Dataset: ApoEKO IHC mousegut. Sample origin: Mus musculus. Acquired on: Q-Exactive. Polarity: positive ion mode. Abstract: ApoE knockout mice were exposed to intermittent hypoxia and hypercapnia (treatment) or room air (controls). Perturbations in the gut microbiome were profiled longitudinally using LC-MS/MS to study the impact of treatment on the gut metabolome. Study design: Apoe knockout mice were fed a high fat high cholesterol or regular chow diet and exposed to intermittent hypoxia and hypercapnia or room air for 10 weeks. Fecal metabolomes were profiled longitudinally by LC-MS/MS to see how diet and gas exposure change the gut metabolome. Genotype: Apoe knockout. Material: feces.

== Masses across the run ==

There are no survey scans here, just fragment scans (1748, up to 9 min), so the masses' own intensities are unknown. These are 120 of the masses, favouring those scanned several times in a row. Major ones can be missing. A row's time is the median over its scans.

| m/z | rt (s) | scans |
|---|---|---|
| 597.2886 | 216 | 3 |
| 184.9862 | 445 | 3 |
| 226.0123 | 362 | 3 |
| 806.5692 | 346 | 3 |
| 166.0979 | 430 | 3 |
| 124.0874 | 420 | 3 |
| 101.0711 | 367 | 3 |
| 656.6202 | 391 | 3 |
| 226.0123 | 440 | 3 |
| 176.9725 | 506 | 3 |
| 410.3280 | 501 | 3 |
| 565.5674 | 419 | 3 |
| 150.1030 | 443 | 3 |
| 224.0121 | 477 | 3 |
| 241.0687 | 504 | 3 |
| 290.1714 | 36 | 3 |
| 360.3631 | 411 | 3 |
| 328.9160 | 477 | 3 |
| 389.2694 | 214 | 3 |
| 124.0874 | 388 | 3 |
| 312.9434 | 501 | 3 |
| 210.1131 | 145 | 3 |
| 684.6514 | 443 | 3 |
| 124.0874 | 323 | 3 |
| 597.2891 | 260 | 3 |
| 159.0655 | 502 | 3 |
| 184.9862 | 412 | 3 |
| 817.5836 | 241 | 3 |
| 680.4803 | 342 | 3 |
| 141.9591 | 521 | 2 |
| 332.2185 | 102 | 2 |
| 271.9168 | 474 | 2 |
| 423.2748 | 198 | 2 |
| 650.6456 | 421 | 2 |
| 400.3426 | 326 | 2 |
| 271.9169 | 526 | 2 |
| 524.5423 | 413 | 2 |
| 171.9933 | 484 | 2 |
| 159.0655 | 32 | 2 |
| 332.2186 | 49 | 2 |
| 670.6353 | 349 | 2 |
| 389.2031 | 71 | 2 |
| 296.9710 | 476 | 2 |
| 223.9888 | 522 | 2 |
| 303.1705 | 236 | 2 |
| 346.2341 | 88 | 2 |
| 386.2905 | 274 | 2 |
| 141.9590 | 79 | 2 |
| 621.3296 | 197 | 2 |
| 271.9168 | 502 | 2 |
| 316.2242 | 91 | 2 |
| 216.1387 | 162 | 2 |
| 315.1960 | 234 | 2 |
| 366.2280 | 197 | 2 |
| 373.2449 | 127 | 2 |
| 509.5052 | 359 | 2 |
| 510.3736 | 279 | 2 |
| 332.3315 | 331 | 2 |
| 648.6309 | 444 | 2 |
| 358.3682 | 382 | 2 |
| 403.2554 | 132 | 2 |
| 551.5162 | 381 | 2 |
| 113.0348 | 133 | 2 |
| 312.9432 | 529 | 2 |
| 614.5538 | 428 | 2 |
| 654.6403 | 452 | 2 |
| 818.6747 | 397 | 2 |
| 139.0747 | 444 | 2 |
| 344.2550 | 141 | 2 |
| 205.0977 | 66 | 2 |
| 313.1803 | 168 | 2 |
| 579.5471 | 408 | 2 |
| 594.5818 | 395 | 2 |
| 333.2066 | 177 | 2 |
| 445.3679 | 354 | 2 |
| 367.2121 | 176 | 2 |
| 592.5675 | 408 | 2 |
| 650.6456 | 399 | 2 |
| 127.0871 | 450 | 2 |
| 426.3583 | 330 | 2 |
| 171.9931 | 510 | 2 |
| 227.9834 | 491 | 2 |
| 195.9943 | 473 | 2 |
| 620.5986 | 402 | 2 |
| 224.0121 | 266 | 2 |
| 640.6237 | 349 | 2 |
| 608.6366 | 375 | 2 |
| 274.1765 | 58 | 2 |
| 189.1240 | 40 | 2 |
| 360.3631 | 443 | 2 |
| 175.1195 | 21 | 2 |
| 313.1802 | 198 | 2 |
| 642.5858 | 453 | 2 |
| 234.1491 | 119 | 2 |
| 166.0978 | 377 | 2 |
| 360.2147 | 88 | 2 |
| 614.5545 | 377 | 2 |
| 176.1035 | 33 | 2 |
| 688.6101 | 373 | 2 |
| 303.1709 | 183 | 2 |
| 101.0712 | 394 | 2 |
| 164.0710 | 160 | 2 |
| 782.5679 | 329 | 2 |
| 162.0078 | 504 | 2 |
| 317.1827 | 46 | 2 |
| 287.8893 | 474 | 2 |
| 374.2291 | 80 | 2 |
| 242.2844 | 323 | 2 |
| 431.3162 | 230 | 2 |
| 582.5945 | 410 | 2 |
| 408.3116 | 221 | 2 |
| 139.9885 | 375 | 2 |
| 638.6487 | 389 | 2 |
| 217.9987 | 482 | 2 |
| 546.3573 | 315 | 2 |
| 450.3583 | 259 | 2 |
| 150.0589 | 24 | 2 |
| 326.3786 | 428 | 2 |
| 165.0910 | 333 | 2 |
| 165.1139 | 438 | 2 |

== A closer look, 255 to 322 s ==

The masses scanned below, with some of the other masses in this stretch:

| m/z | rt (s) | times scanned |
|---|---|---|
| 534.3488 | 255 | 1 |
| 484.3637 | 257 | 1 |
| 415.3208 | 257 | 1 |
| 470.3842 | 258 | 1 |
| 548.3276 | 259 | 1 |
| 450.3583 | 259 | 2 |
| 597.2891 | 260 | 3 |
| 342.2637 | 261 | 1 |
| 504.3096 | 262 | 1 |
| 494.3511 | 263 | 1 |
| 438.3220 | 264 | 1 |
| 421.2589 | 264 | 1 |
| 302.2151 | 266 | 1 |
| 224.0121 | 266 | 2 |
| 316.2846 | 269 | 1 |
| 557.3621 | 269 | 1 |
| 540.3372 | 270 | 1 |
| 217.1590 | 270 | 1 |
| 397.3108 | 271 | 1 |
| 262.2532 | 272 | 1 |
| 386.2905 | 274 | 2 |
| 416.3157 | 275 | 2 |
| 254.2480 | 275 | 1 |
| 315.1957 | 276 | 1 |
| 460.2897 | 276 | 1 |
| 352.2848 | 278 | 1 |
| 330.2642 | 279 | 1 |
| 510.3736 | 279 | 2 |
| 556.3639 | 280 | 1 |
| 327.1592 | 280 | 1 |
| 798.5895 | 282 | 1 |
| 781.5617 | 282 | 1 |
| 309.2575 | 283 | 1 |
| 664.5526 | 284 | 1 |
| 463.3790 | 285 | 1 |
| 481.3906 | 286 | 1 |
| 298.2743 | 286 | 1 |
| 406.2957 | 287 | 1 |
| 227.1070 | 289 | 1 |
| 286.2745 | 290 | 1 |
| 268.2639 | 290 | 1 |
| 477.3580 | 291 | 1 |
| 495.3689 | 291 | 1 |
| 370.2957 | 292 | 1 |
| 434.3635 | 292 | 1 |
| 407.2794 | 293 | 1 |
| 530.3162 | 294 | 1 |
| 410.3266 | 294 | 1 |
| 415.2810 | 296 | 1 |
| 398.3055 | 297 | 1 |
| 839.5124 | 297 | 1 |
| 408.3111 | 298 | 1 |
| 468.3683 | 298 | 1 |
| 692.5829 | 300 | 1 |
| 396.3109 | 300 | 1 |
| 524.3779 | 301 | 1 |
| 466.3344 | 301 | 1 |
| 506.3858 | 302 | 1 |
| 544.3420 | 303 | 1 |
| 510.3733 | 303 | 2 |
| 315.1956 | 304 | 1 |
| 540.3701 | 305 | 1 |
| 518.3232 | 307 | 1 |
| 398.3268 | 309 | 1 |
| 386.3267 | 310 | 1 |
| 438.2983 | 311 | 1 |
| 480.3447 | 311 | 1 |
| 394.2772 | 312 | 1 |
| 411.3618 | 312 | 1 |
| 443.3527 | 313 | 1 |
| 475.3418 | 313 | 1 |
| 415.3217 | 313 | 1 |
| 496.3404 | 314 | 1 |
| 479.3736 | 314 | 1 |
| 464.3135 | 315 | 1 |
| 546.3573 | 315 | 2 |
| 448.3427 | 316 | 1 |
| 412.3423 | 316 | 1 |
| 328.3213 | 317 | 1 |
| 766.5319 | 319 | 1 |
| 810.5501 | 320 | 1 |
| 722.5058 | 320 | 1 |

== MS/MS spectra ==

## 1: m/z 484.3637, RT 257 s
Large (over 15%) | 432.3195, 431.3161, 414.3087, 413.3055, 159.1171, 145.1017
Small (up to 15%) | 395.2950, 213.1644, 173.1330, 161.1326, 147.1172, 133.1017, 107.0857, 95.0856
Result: Ion C27H50NO6+, likely [M+NH4]+ of C27H46O6; structure open. Likely class: Steroids and steroid derivatives.
Chance of each structure for C27H46O6 [M+NH4]+: 0.13 CC(CCC(O)C(C)C(=O)O)C1CCC2C3C(O)CC4CC(O)CCC4(C)C3CC(O)C12C | 0.11 CC(CCCC(C)(O)C(=O)O)C1CCC2C3C(O)CC4CC(O)CCC4(C)C3CC(O)C12C | 0.03 CC(CCC(O)C(C)C(=O)O)C1C(O)CC2C3C(O)CC4CC(O)CCC4(C)C3CCC21C | 0.73 other
Assigned peaks: 95.0856 C7H11+ | 107.0857 C8H11+ | 133.1017 C10H13+ | 145.1017 C11H13+ | 147.1172 C11H15+ | 159.1171 C12H15+ | 161.1326 C12H17+ | 173.1330 C13H17+ | 213.1644 C16H21+ | 395.2950 C27H39O2+ | 413.3055 C27H41O3+ | 431.3161 C27H43O4+ (2 H2O + NH3 lost)

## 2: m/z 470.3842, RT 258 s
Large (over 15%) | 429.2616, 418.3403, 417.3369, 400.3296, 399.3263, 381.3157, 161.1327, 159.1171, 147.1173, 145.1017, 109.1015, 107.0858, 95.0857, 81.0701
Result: Ion C27H52NO5+, likely [M+NH4]+ of C27H48O5; structure open. Likely class: Steroids and steroid derivatives.
Chance of each structure for C27H48O5 [M+NH4]+: 0.14 5beta-Bufol, CC(CCCC(C)(O)CO)C1CCC2C3C(O)CC4CC(O)CCC4(C)C3CC(O)C12C | 0.08 5b-Cholestane-3a,7a,12a,24,25-pentol, CC(CCC(O)C(C)(C)O)C1CCC2C3C(O)CC4CC(O)CCC4(C)C3CC(O)C12C | 0.05 5b-Cholestane-3a,7a,12a,23R,25-pentol, CC(CC(O)CC(C)(C)O)C1CCC2C3C(O)CC4CC(O)CCC4(C)C3CC(O)C12C | 0.04 5beta-cholestane-3alpha,7alpha,12alpha,24,26-pentol, CC(CO)C(O)CCC(C)C1CCC2C3C(O)CC4CC(O)CCC4(C)C3CC(O)C12C | 0.69 other
Assigned peaks: 81.0701 C6H9+ | 95.0857 C7H11+ | 107.0858 C8H11+ | 109.1015 C8H13+ | 145.1017 C11H13+ | 147.1173 C11H15+ | 159.1171 C12H15+ | 161.1327 C12H17+ | 381.3157 C27H41O+ | 399.3263 C27H43O2+ | 417.3369 C27H45O3+ (2 H2O + NH3 lost)

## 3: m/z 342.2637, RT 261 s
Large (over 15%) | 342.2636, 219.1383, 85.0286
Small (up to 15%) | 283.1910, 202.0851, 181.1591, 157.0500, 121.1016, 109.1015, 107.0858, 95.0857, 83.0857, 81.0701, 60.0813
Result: Lipid: CAR 12:1 (C19H35NO4, [M+H]+). The chain is known only by its carbons and double bonds.
Assigned peaks: 60.0813 C3H10N+ | 81.0701 C6H9+ | 83.0857 C6H11+ | 85.0286 C4H5O2+ | 95.0857 C7H11+ | 107.0858 C8H11+ | 109.1015 C8H13+ | 121.1016 C9H13+ | 157.0500 C7H9O4+ | 181.1591 C12H21O+ | 283.1910 C16H27O4+ (C3H9N lost) | 342.2636 precursor

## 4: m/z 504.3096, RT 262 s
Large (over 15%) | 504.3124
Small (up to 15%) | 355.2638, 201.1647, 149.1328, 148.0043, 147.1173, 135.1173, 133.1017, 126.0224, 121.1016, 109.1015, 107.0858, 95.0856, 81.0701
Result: Low-mass fragments fit 149.1328 C11H17+, 147.1173 C11H15+, 135.1173 C10H15+, 133.1017 C10H13+, 121.1016 C9H13+, 109.1015 C8H13+, 107.0858 C8H11+, 95.0856 C7H11+, 81.0701 C6H9+. Formula: undetermined. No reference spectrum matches.

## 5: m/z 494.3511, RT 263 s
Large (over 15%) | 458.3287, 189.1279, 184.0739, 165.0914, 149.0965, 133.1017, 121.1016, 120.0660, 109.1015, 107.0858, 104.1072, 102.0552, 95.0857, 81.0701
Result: Low-mass fragments fit 149.0965 C10H13O+, 133.1017 C10H13+, 121.1016 C9H13+, 120.0660 C4H10NO3+, 109.1015 C8H13+, 107.0858 C8H11+, 104.1072 C5H14NO+, 102.0552 C4H8NO2+, 95.0857 C7H11+, 81.0701 C6H9+. Candidate ion formulas, none certain: C25H52NO6S+, score 0.43. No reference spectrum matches.

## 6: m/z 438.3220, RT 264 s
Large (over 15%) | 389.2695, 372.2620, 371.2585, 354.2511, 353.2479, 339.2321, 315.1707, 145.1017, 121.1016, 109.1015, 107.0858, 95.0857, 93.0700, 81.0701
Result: Ion C25H44NO5+, likely [M+NH4]+ of C25H40O5; structure open.
Chance of each structure for C25H40O5 [M+NH4]+: 0.11 COC(=O)CCC(C)C1CCC2C3C(O)CC4CC(O)CCC4(C)C3CC(=O)C12C | 0.89 other
Assigned peaks: 81.0701 C6H9+ | 93.0700 C7H9+ | 95.0857 C7H11+ | 107.0858 C8H11+ | 109.1015 C8H13+ | 121.1016 C9H13+ | 145.1017 C11H13+ | 339.2321 C23H31O2+ | 353.2479 C24H33O2+ | 371.2585 C24H35O3+ | 389.2695 C24H37O4+

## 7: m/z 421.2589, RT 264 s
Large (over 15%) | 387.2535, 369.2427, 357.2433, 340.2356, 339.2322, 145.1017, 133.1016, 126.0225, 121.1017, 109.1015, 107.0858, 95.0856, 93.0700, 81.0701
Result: Ion formula C24H37O6+; adduct and structure open. Likely class: Steroids and steroid derivatives.
Assigned peaks: 81.0701 C6H9+ | 93.0700 C7H9+ | 95.0856 C7H11+ | 107.0858 C8H11+ | 109.1015 C8H13+ | 121.1017 C9H13+ | 133.1016 C10H13+ | 145.1017 C11H13+ | 339.2322 C23H31O2+ | 357.2433 C23H33O3+ (CH2O2 + H2O lost)

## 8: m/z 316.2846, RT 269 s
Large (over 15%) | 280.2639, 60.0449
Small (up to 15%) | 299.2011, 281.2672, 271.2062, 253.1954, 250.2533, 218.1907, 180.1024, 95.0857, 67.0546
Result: Ion C18H38NO3+, likely [M+H]+ of C18H37NO3; structure open.
Assigned peaks: 60.0449 C2H6NO+ | 67.0546 C5H7+ | 95.0857 C7H11+ | 218.1907 C15H24N+ | 250.2533 C17H32N+ | 280.2639 C18H34NO+ (2 H2O lost)

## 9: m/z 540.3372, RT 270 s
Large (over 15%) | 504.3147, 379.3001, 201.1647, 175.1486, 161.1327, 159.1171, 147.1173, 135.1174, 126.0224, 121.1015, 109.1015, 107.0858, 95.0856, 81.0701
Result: Level 3: related to the [M+H-H2O]+ ion of (((7a,12b)-7,12-dihydroxy-24-oxocholan-24-yl)amino)ethanesulfonic acid, CC(CCC(=O)NCCS(=O)(=O)O)C1CCC2C3C(O)CC4CCCCC4(C)C3CC(O)C12C, with +C3H6O (+58.0419 Da). (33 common, 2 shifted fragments) Ion formula C29H50NO6S+. The formula is firmer than the structure.
Assigned peaks: 81.0701 C6H9+ | 95.0856 C7H11+ | 107.0858 C8H11+ | 109.1015 C8H13+ | 121.1015 C9H13+ | 126.0224 C2H8NO3S+ | 135.1174 C10H15+ | 147.1173 C11H15+ | 159.1171 C12H15+ | 161.1327 C12H17+ | 175.1486 C13H19+ | 201.1647 C15H21+ | 379.3001 C27H39O+

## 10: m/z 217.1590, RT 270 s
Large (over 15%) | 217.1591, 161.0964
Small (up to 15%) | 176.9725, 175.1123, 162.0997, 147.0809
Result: Ion formula C15H21O+; adduct and structure open.
Assigned peaks: 147.0809 C10H11O+ (C5H10 lost) | 161.0964 C11H13O+ (C4H8 lost) | 175.1123 C12H15O+ (C3H6 lost) | 217.1591 precursor

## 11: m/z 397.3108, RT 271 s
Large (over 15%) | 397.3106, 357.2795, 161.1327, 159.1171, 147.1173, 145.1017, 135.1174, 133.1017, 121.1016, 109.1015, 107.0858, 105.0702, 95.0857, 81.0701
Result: Ion formula C27H41O2+; adduct and structure open. Likely class: Steroids and steroid derivatives.
Chance of each structure: 0.22 3beta,7alpha-Dihydroxy-5-cholestenoate, CC(CCCC(C)C1CCC2C3C(O)C=C4CC(O)CCC4(C)C3CCC12C)C(=O)O as [M+H-2H2O]+ | 0.04 CC(CCCC(C)C1CCC2C3C=CC4=CC(O)CCC4(C)C3CCC12C)C(=O)O as [M+H-H2O]+ | 0.04 3beta,4beta-dihydroxycholest-5-en-26-oate, CC(CCCC(C)C1CCC2C3CC=C4C(O)C(O)CCC4(C)C3CCC12C)C(=O)O as [M+H-2H2O]+ | 0.70 other
Assigned peaks: 81.0701 C6H9+ | 95.0857 C7H11+ | 105.0702 C8H9+ | 107.0858 C8H11+ | 109.1015 C8H13+ | 121.1016 C9H13+ | 133.1017 C10H13+ | 135.1174 C10H15+ | 145.1017 C11H13+ | 147.1173 C11H15+ | 159.1171 C12H15+ | 161.1327 C12H17+ | 357.2795 C24H37O2+ (C3H4 lost) | 397.3106 precursor

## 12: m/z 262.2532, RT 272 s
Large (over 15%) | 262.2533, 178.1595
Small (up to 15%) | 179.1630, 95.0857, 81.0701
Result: Ion formula C18H32N+; adduct and structure open.
Assigned peaks: 81.0701 C6H9+ | 95.0857 C7H11+ | 178.1595 C12H20N+ (C6H12 lost) | 262.2533 precursor

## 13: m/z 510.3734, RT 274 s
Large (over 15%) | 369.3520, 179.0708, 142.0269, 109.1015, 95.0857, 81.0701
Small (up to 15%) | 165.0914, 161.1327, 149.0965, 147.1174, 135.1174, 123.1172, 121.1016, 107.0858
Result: [M+H]+ of C29H52NO4P; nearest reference CC(C)CCCC(C)C1CCC2C3CC=C4CC(OP(=O)(O)OCCN)CCC4(C)C3CCC12C, or a close isomer.
Assigned peaks: 81.0701 C6H9+ | 95.0857 C7H11+ | 107.0858 C8H11+ | 109.1015 C8H13+ | 121.1016 C9H13+ | 123.1172 C9H15+ | 135.1174 C10H15+ | 142.0269 C2H9NO4P+ | 147.1174 C11H15+ | 161.1327 C12H17+ | 369.3520 C27H45+

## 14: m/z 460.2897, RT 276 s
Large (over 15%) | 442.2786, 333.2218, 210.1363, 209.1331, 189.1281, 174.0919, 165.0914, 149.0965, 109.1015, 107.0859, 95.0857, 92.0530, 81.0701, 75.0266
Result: Precursor loses H2O to 442.2786. Candidate ion formulas, none certain: C27H42NO3S+, score 0.84. Assuming C27H42NO3S+: peaks explained: 442.2786 C27H40NO2S+, 333.2218 C24H29O+, 209.1331 C16H17+, 189.1281 C13H17O+, 174.0919 C11H12NO+, 165.0914 C10H13O2+, 149.0965 C10H13O+, 109.1015 C8H13+, 107.0859 C8H11+, 95.0857 C7H11+, 92.0530 C3H10NS+, 81.0701 C6H9+, 75.0266 C3H7S+. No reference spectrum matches.

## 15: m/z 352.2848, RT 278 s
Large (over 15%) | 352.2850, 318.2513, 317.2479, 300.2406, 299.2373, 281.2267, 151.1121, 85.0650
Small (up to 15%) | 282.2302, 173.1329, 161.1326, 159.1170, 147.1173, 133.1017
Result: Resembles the [M+NH4]+ spectrum of ChenoDeoxyCholic acid (CC(CCC(=O)O)C1CCC2C3C(O)CC4CC(O)CCC4(C)C3CCC12C, m/z 410.3265); the precursor differs by -C3H6O. 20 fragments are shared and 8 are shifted. Formula C21H34O3, [M+NH4]+. The link is tentative.
Assigned peaks: 133.1017 C10H13+ | 147.1173 C11H15+ | 159.1170 C12H15+ | 161.1326 C12H17+ | 281.2267 C21H29+ | 299.2373 C21H31O+ (2 H2O + NH3 lost) | 317.2479 C21H33O2+ (H2O + NH3 lost) | 352.2850 precursor

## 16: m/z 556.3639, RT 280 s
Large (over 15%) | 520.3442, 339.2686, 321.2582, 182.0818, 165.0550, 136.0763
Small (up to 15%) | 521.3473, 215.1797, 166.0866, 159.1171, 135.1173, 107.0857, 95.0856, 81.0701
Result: [M+H]+ of C33H49NO6: Tyr-DCA, CC(CCC(=O)NC(Cc1ccc(O)cc1)C(=O)O)C1CCC2C3CCC4CC(O)CCC4(C)C3CC(O)C12C, or an isomer much like it. Likely class: Steroids and steroid derivatives.
Chance of each structure for C33H49NO6 [M+H]+: 0.44 Tyr-DCA, CC(CCC(=O)NC(Cc1ccc(O)cc1)C(=O)O)C1CCC2C3CCC4CC(O)CCC4(C)C3CC(O)C12C | 0.08 Tyr-CDCA, CC(CCC(=O)NC(Cc1ccc(O)cc1)C(=O)O)C1CCC2C3C(O)CC4CC(O)CCC4(C)C3CCC12C | 0.48 other
Assigned peaks: 81.0701 C6H9+ | 95.0856 C7H11+ | 107.0857 C8H11+ | 135.1173 C10H15+ | 136.0763 C8H10NO+ | 159.1171 C12H15+ | 165.0550 C9H9O3+ | 166.0866 C9H12NO2+ | 182.0818 C9H12NO3+ | 215.1797 C16H23+ | 321.2582 C24H33+ | 339.2686 C24H35O+ | 520.3442 C33H46NO4+ (2 H2O lost)

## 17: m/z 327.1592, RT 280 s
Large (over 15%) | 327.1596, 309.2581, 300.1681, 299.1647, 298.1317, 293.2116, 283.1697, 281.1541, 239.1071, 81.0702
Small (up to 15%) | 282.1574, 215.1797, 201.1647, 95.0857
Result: Ion formula C20H23O4+; adduct and structure open.
Chance of each structure for C20H22O4 [M+H]+: 0.28 triptonolide, CC(C)c1ccc2c(c1O)C(=O)CC1C3=C(CCC21C)C(=O)OC3 | 0.11 CC(C)c1cc2c(cc1O)C1(C)CCCC3(C)C(=O)OC(=C31)C2=O | 0.07 CC(C)c1ccc2c(c1O)C(=O)CC1C3=C(CCC21C)COC3=O | 0.04 Triptoquinonide, CC(C)C1=CC(=O)C2=C(CCC3C4=C(CCC23C)C(=O)OC4)C1=O | 0.50 other
Assigned peaks: 81.0702 C6H9+ | 95.0857 C7H11+ | 239.1071 C16H15O2+ (C4H8O2 lost) | 281.1541 C19H21O2+ (CH2O2 lost) | 283.1697 C19H23O2+ (CO2 lost) | 299.1647 C19H23O3+ (CO lost) | 327.1596 precursor

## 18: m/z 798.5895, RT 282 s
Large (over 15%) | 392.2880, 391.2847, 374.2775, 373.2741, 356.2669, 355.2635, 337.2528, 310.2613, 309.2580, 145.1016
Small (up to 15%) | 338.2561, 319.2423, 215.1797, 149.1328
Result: [2M+NH4]+ of C24H38O4; probably 12-Ketolithocholic acid, CC(CCC(=O)O)C1CCC2C3CCC4CC(O)CCC4(C)C3CC(=O)C12C or a near isomer. Another ion of the same compound would help confirm this.
Assigned peaks: 145.1016 C11H13+ | 149.1328 C11H17+ | 215.1797 C16H23+ | 309.2580 C23H33+ | 319.2423 C24H31+ | 337.2528 C24H33O+ | 355.2635 C24H35O2+ | 373.2741 C24H37O3+ | 391.2847 C24H39O4+

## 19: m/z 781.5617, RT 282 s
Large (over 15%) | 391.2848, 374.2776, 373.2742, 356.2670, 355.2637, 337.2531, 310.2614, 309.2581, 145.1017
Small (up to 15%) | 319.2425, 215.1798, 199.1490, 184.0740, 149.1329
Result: Comes out with scan 18, and together they fit one molecule, C24H38O4, as [2M+NH4]+ there and [2M+H]+ here. The ion is then C48H77O8+.
Assigned peaks: 145.1017 C11H13+ | 149.1329 C11H17+ | 199.1490 C15H19+ | 215.1798 C16H23+ | 309.2581 C23H33+ | 319.2425 C24H31+ | 337.2531 C24H33O+ | 355.2637 C24H35O2+ | 373.2742 C24H37O3+ | 391.2848 C24H39O4+

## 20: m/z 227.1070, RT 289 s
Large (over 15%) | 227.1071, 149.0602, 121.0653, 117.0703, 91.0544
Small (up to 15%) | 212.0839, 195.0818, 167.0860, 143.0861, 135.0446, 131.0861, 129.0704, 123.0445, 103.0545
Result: Ion formula C15H15O2+; adduct and structure open.
Assigned peaks: 91.0544 C7H7+ | 103.0545 C8H7+ | 117.0703 C9H9+ | 121.0653 C8H9O+ | 123.0445 C7H7O2+ | 129.0704 C10H9+ (C5H6O2 lost) | 131.0861 C10H11+ (C5H4O2 lost) | 135.0446 C8H7O2+ (C7H8 lost) | 143.0861 C11H11+ (C4H4O2 lost) | 149.0602 C9H9O2+ (C6H6 lost) | 167.0860 C13H11+ (C2H4O2 lost) | 195.0818 C14H11O+ (CH4O lost) | 212.0839 C14H12O2+• | 227.1071 precursor

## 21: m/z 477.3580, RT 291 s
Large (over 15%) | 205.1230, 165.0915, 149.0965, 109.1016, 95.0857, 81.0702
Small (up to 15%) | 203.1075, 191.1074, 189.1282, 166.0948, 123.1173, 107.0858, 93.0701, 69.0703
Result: Ion formula C29H49O5+; adduct and structure open. Likely class: Prenol lipids.
Assigned peaks: 69.0703 C5H9+ | 81.0702 C6H9+ | 93.0701 C7H9+ | 95.0857 C7H11+ | 107.0858 C8H11+ | 109.1016 C8H13+ | 123.1173 C9H15+ | 149.0965 C10H13O+ | 165.0915 C10H13O2+ | 189.1282 C13H17O+ | 191.1074 C12H15O2+ | 203.1075 C13H15O2+ | 205.1230 C13H17O2+

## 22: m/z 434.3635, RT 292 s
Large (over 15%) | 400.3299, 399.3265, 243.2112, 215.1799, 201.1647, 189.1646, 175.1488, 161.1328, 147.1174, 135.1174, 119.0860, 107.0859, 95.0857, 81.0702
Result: Ion formula C27H48NO3+; adduct and structure open. Likely class: Steroids and steroid derivatives.
Assigned peaks: 81.0702 C6H9+ | 95.0857 C7H11+ | 107.0859 C8H11+ | 119.0860 C9H11+ | 135.1174 C10H15+ | 147.1174 C11H15+ | 161.1328 C12H17+ | 175.1488 C13H19+ | 189.1646 C14H21+ | 201.1647 C15H21+ | 215.1799 C16H23+ | 243.2112 C18H27+ | 399.3265 C27H43O2+ (H2O + NH3 lost)

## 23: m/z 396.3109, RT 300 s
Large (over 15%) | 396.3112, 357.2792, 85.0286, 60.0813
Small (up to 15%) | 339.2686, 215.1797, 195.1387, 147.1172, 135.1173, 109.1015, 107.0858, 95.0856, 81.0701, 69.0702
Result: Ion formula C23H42NO4+; adduct and structure open.
Assigned peaks: 60.0813 C3H10N+ | 69.0702 C5H9+ | 81.0701 C6H9+ | 85.0286 C4H5O2+ | 95.0856 C7H11+ | 107.0858 C8H11+ | 109.1015 C8H13+ | 135.1173 C10H15+ | 147.1172 C11H15+ | 195.1387 C12H19O2+ | 215.1797 C16H23+ | 396.3112 precursor

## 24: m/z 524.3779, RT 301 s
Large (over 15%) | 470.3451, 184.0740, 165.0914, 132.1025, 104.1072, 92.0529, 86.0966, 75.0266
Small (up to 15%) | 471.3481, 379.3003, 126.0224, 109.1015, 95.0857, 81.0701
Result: Level 4: C30H53NO4S | [M+H]+.
Assigned peaks: 75.0266 C3H7S+ | 81.0701 C6H9+ | 86.0966 C5H12N+ | 92.0529 C3H10NS+ | 95.0857 C7H11+ | 104.1072 C5H14NO+ | 109.1015 C8H13+ | 126.0224 C2H8NO3S+ | 132.1025 C6H14NO2+ | 165.0914 C10H13O2+ | 379.3003 C27H39O+ | 470.3451 C30H48NOS+ (3 H2O lost)

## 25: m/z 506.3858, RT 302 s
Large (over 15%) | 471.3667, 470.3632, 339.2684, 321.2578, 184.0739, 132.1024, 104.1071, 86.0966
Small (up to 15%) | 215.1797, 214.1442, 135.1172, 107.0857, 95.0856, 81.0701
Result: [M+H]+ of C30H51NO5; probably leucinodeoxycholic acid, CC(C)CC(NC(=O)CCC(C)C1CCC2C3CCC4CC(O)CCC4(C)C3CC(O)C12C)C(=O)O or a near isomer. Likely class: Steroids and steroid derivatives.
Assigned peaks: 81.0701 C6H9+ | 86.0966 C5H12N+ | 95.0856 C7H11+ | 104.1071 C5H14NO+ | 107.0857 C8H11+ | 132.1024 C6H14NO2+ | 135.1172 C10H15+ | 214.1442 C11H20NO3+ | 215.1797 C16H23+ | 470.3632 C30H48NO3+ (2 H2O lost)

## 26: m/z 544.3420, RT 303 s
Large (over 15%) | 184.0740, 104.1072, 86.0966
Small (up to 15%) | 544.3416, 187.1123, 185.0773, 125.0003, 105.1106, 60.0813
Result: Comes out with scan 25, and together they fit one molecule, C30H51NO5, as [M+H]+ there and [M+K]+ here. From this scan alone: LPC 20:4, C28H50NO7P, [M+H]+; lysophosphatidylcholine by its class-specific fragments. The chain is known only by its carbons and double bonds.
Assigned peaks: 60.0813 C3H10N+ | 86.0966 C5H12N+ | 104.1072 C5H14NO+ | 125.0003 C2H6O4P+ | 184.0740 C5H15NO4P+ | 187.1123 C13H15O+ | 544.3416 precursor

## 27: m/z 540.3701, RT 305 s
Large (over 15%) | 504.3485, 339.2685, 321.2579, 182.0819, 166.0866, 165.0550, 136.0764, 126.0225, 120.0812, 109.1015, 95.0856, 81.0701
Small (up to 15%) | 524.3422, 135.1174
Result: Level 2: Phenylalanine conjugated chenodeoxycholic acid | C33H49NO5 | [M+H]+ | CC(CCC(=O)NC(Cc1ccccc1)C(=O)O)C1CCC2C3C(O)CC4CC(O)CCC4(C)C3CCC12C. (Lipids and lipid-like molecules / Steroids and steroid derivatives).
Assigned peaks: 81.0701 C6H9+ | 95.0856 C7H11+ | 109.1015 C8H13+ | 120.0812 C8H10N+ phenylalanine immonium | 135.1174 C10H15+ | 136.0764 C8H10NO+ | 165.0550 C9H9O3+ | 166.0866 C9H12NO2+ (piece *NC(Cc1ccccc1)C(=O)O) | 182.0819 C9H12NO3+ | 321.2579 C24H33+ | 339.2685 C24H35O+ | 504.3485 C33H46NO3+ (2 H2O lost)

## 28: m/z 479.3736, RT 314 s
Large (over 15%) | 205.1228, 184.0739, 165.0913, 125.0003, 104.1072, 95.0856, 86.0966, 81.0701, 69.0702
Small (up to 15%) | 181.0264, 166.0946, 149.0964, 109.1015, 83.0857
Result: Low-mass fragments fit 149.0964 C10H13O+, 109.1015 C8H13+, 104.1072 C5H14NO+, 95.0856 C7H11+, 86.0966 C5H12N+, 83.0857 C6H11+, 81.0701 C6H9+, 69.0702 C5H9+. Formula: undetermined. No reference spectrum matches.

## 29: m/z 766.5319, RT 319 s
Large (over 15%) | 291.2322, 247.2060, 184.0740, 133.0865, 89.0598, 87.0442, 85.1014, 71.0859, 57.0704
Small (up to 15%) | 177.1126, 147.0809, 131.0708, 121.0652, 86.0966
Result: Tentatively CCCCCCCCCc1ccc(OCCOCCOCCOCCOCCOCCOCCOCCOCCOCCOCCOCCO)cc1 or a related isomer (C39H72O13, [M+NH4]+).
Chance of each structure for C39H72O13 [M+NH4]+: 0.33 CCCCCCCCCc1ccc(OCCOCCOCCOCCOCCOCCOCCOCCOCCOCCOCCOCCO)cc1 | 0.04 CCCCCCC(C)(C)c1ccc(OCCOCCOCCOCCOCCOCCOCCOCCOCCOCCOCCOCCO)cc1 | 0.63 other
Assigned peaks: 57.0704 C4H9+ | 71.0859 C5H11+ | 85.1014 C6H13+ | 87.0442 C4H7O2+ | 89.0598 C4H9O2+ | 121.0652 C8H9O+ | 131.0708 C6H11O3+ | 133.0865 C6H13O3+ | 147.0809 C10H11O+ | 177.1126 C8H17O4+ | 247.2060 C17H27O+ | 291.2322 C19H31O2+

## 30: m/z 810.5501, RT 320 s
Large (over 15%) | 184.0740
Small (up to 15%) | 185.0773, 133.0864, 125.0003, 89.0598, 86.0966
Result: Low-mass fragments fit 133.0864 C6H13O3+, 89.0598 C4H9O2+, 86.0966 C5H12N+. Formula: undetermined. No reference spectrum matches.

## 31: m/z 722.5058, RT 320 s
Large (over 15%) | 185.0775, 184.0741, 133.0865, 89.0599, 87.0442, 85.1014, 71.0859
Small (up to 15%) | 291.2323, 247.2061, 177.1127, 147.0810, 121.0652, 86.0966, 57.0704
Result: Low-mass fragments fit 133.0865 C6H13O3+, 121.0652 C8H9O+, 89.0599 C4H9O2+, 87.0442 C4H7O2+, 86.0966 C5H12N+, 85.1014 C6H13+, 71.0859 C5H11+, 57.0704 C4H9+. Formula: undetermined. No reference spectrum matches.

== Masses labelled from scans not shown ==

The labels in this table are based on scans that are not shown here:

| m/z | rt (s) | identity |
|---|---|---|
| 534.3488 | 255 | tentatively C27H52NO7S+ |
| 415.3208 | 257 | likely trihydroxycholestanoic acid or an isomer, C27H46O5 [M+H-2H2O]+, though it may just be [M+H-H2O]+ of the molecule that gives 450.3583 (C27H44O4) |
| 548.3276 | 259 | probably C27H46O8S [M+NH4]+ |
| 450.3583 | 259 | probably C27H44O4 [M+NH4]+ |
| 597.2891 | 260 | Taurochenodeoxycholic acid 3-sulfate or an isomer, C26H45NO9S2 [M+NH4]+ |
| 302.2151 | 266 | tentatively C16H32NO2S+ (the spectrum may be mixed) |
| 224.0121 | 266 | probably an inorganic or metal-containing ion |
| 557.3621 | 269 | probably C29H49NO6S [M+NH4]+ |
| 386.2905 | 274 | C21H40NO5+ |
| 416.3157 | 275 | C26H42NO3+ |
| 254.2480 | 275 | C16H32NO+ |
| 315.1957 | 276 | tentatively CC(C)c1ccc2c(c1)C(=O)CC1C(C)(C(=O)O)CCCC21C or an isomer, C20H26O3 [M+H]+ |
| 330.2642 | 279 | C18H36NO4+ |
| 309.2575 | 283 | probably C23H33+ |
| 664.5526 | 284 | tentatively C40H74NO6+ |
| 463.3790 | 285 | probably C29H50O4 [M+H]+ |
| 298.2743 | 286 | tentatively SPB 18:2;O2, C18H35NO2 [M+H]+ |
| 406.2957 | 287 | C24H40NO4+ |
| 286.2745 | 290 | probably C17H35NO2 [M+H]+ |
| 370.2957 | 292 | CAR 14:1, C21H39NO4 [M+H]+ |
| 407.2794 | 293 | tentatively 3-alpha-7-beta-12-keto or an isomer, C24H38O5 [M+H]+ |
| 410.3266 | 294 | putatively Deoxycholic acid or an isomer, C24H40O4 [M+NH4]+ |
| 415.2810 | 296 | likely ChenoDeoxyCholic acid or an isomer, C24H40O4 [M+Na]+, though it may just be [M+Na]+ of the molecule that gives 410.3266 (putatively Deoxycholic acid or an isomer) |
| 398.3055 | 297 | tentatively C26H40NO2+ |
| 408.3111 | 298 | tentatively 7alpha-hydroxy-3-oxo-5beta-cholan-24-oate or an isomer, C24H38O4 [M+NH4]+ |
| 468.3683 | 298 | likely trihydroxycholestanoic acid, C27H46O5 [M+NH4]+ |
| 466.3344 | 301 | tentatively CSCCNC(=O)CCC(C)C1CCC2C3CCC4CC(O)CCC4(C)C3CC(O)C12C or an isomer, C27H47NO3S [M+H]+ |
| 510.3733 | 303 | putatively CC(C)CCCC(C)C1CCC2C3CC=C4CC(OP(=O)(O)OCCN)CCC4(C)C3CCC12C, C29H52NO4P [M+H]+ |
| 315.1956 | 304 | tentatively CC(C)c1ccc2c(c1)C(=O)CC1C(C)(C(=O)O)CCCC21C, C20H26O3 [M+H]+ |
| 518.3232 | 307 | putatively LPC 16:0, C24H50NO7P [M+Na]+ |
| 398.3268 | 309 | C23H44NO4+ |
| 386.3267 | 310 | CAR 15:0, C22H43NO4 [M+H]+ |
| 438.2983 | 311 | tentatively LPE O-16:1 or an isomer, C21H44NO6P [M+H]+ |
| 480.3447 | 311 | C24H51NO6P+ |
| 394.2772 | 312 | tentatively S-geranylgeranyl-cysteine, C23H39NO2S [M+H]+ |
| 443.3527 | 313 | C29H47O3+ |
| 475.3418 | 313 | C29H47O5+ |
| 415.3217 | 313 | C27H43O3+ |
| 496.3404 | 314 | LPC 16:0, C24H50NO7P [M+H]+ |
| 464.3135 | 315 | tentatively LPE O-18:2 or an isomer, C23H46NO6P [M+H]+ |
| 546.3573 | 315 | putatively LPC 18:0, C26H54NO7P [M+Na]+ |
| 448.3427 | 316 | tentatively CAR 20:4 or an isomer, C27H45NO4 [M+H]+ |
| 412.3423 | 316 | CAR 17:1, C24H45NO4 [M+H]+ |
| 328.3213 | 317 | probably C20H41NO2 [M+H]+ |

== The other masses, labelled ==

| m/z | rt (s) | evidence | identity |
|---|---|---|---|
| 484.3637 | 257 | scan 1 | probably C27H46O6 [M+NH4]+ |
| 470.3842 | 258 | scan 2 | probably C27H48O5 [M+NH4]+ |
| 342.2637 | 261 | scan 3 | CAR 12:1, C19H35NO4 [M+H]+ |
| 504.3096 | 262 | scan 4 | no label |
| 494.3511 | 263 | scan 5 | no label |
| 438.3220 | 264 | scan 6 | probably C25H40O5 [M+NH4]+ |
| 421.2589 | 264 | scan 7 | C24H37O6+ |
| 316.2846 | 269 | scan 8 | probably C18H37NO3 [M+H]+ |
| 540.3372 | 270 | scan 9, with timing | probably [M+H]+ of the molecule that gives 557.3621 (C29H49NO6S) |
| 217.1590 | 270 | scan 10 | C15H21O+ |
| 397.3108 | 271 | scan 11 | C27H41O2+ |
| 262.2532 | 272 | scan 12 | C18H32N+ |
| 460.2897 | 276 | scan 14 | no label |
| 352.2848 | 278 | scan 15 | probably C21H34O3 [M+NH4]+ |
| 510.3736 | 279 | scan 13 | tentatively CC(C)CCCC(C)C1CCC2C3CC=C4CC(OP(=O)(O)OCCN)CCC4(C)C3CCC12C or an isomer, C29H52NO4P [M+H]+ |
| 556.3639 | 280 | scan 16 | Tyr-DCA or an isomer, C33H49NO6 [M+H]+ |
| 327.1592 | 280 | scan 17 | C20H23O4+ |
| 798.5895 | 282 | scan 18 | likely 12-Ketolithocholic acid or an isomer, C24H38O4 [2M+NH4]+ |
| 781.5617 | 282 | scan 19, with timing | probably [2M+H]+ of the molecule that gives 798.5895 (likely 12-Ketolithocholic acid or an isomer) |
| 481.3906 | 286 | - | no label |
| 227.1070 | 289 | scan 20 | C15H15O2+ |
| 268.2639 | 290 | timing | probably [M+H-H2O]+ of the molecule that gives 286.2745 (C17H35NO2) |
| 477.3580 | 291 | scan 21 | C29H49O5+ |
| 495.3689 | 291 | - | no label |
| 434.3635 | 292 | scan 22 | C27H48NO3+ |
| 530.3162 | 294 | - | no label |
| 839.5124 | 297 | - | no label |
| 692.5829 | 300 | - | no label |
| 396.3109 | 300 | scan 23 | C23H42NO4+ |
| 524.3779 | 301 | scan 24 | probably C30H53NO4S [M+H]+ |
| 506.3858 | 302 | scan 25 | likely leucinodeoxycholic acid or an isomer, C30H51NO5 [M+H]+ |
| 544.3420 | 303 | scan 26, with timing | LPC 20:4, C28H50NO7P [M+H]+, though it may just be [M+K]+ of the molecule that gives 506.3858 (likely leucinodeoxycholic acid or an isomer) |
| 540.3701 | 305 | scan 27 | putatively Phenylalanine conjugated chenodeoxycholic acid, C33H49NO5 [M+H]+ |
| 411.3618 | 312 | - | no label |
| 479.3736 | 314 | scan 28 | no label |
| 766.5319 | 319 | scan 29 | tentatively CCCCCCCCCc1ccc(OCCOCCOCCOCCOCCOCCOCCOCCOCCOCCOCCOCCO)cc1 or an isomer, C39H72O13 [M+NH4]+, usually a lab contaminant |
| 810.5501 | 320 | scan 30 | no label |
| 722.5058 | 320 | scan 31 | no label |

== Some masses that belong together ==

- At 269 s, 2 masses probably come from one molecule, C29H49NO6S: 557.3621 [M+NH4]+ and 540.3372 [M+H]+.
- At 282 s, 2 masses probably come from one molecule, likely 12-Ketolithocholic acid or an isomer (C24H38O4): 798.5895 [2M+NH4]+ and 781.5617 [2M+H]+.
- At 290 s, 2 masses probably come from one molecule, C17H35NO2: 286.2745 [M+H]+ and 268.2639 [M+H-H2O]+.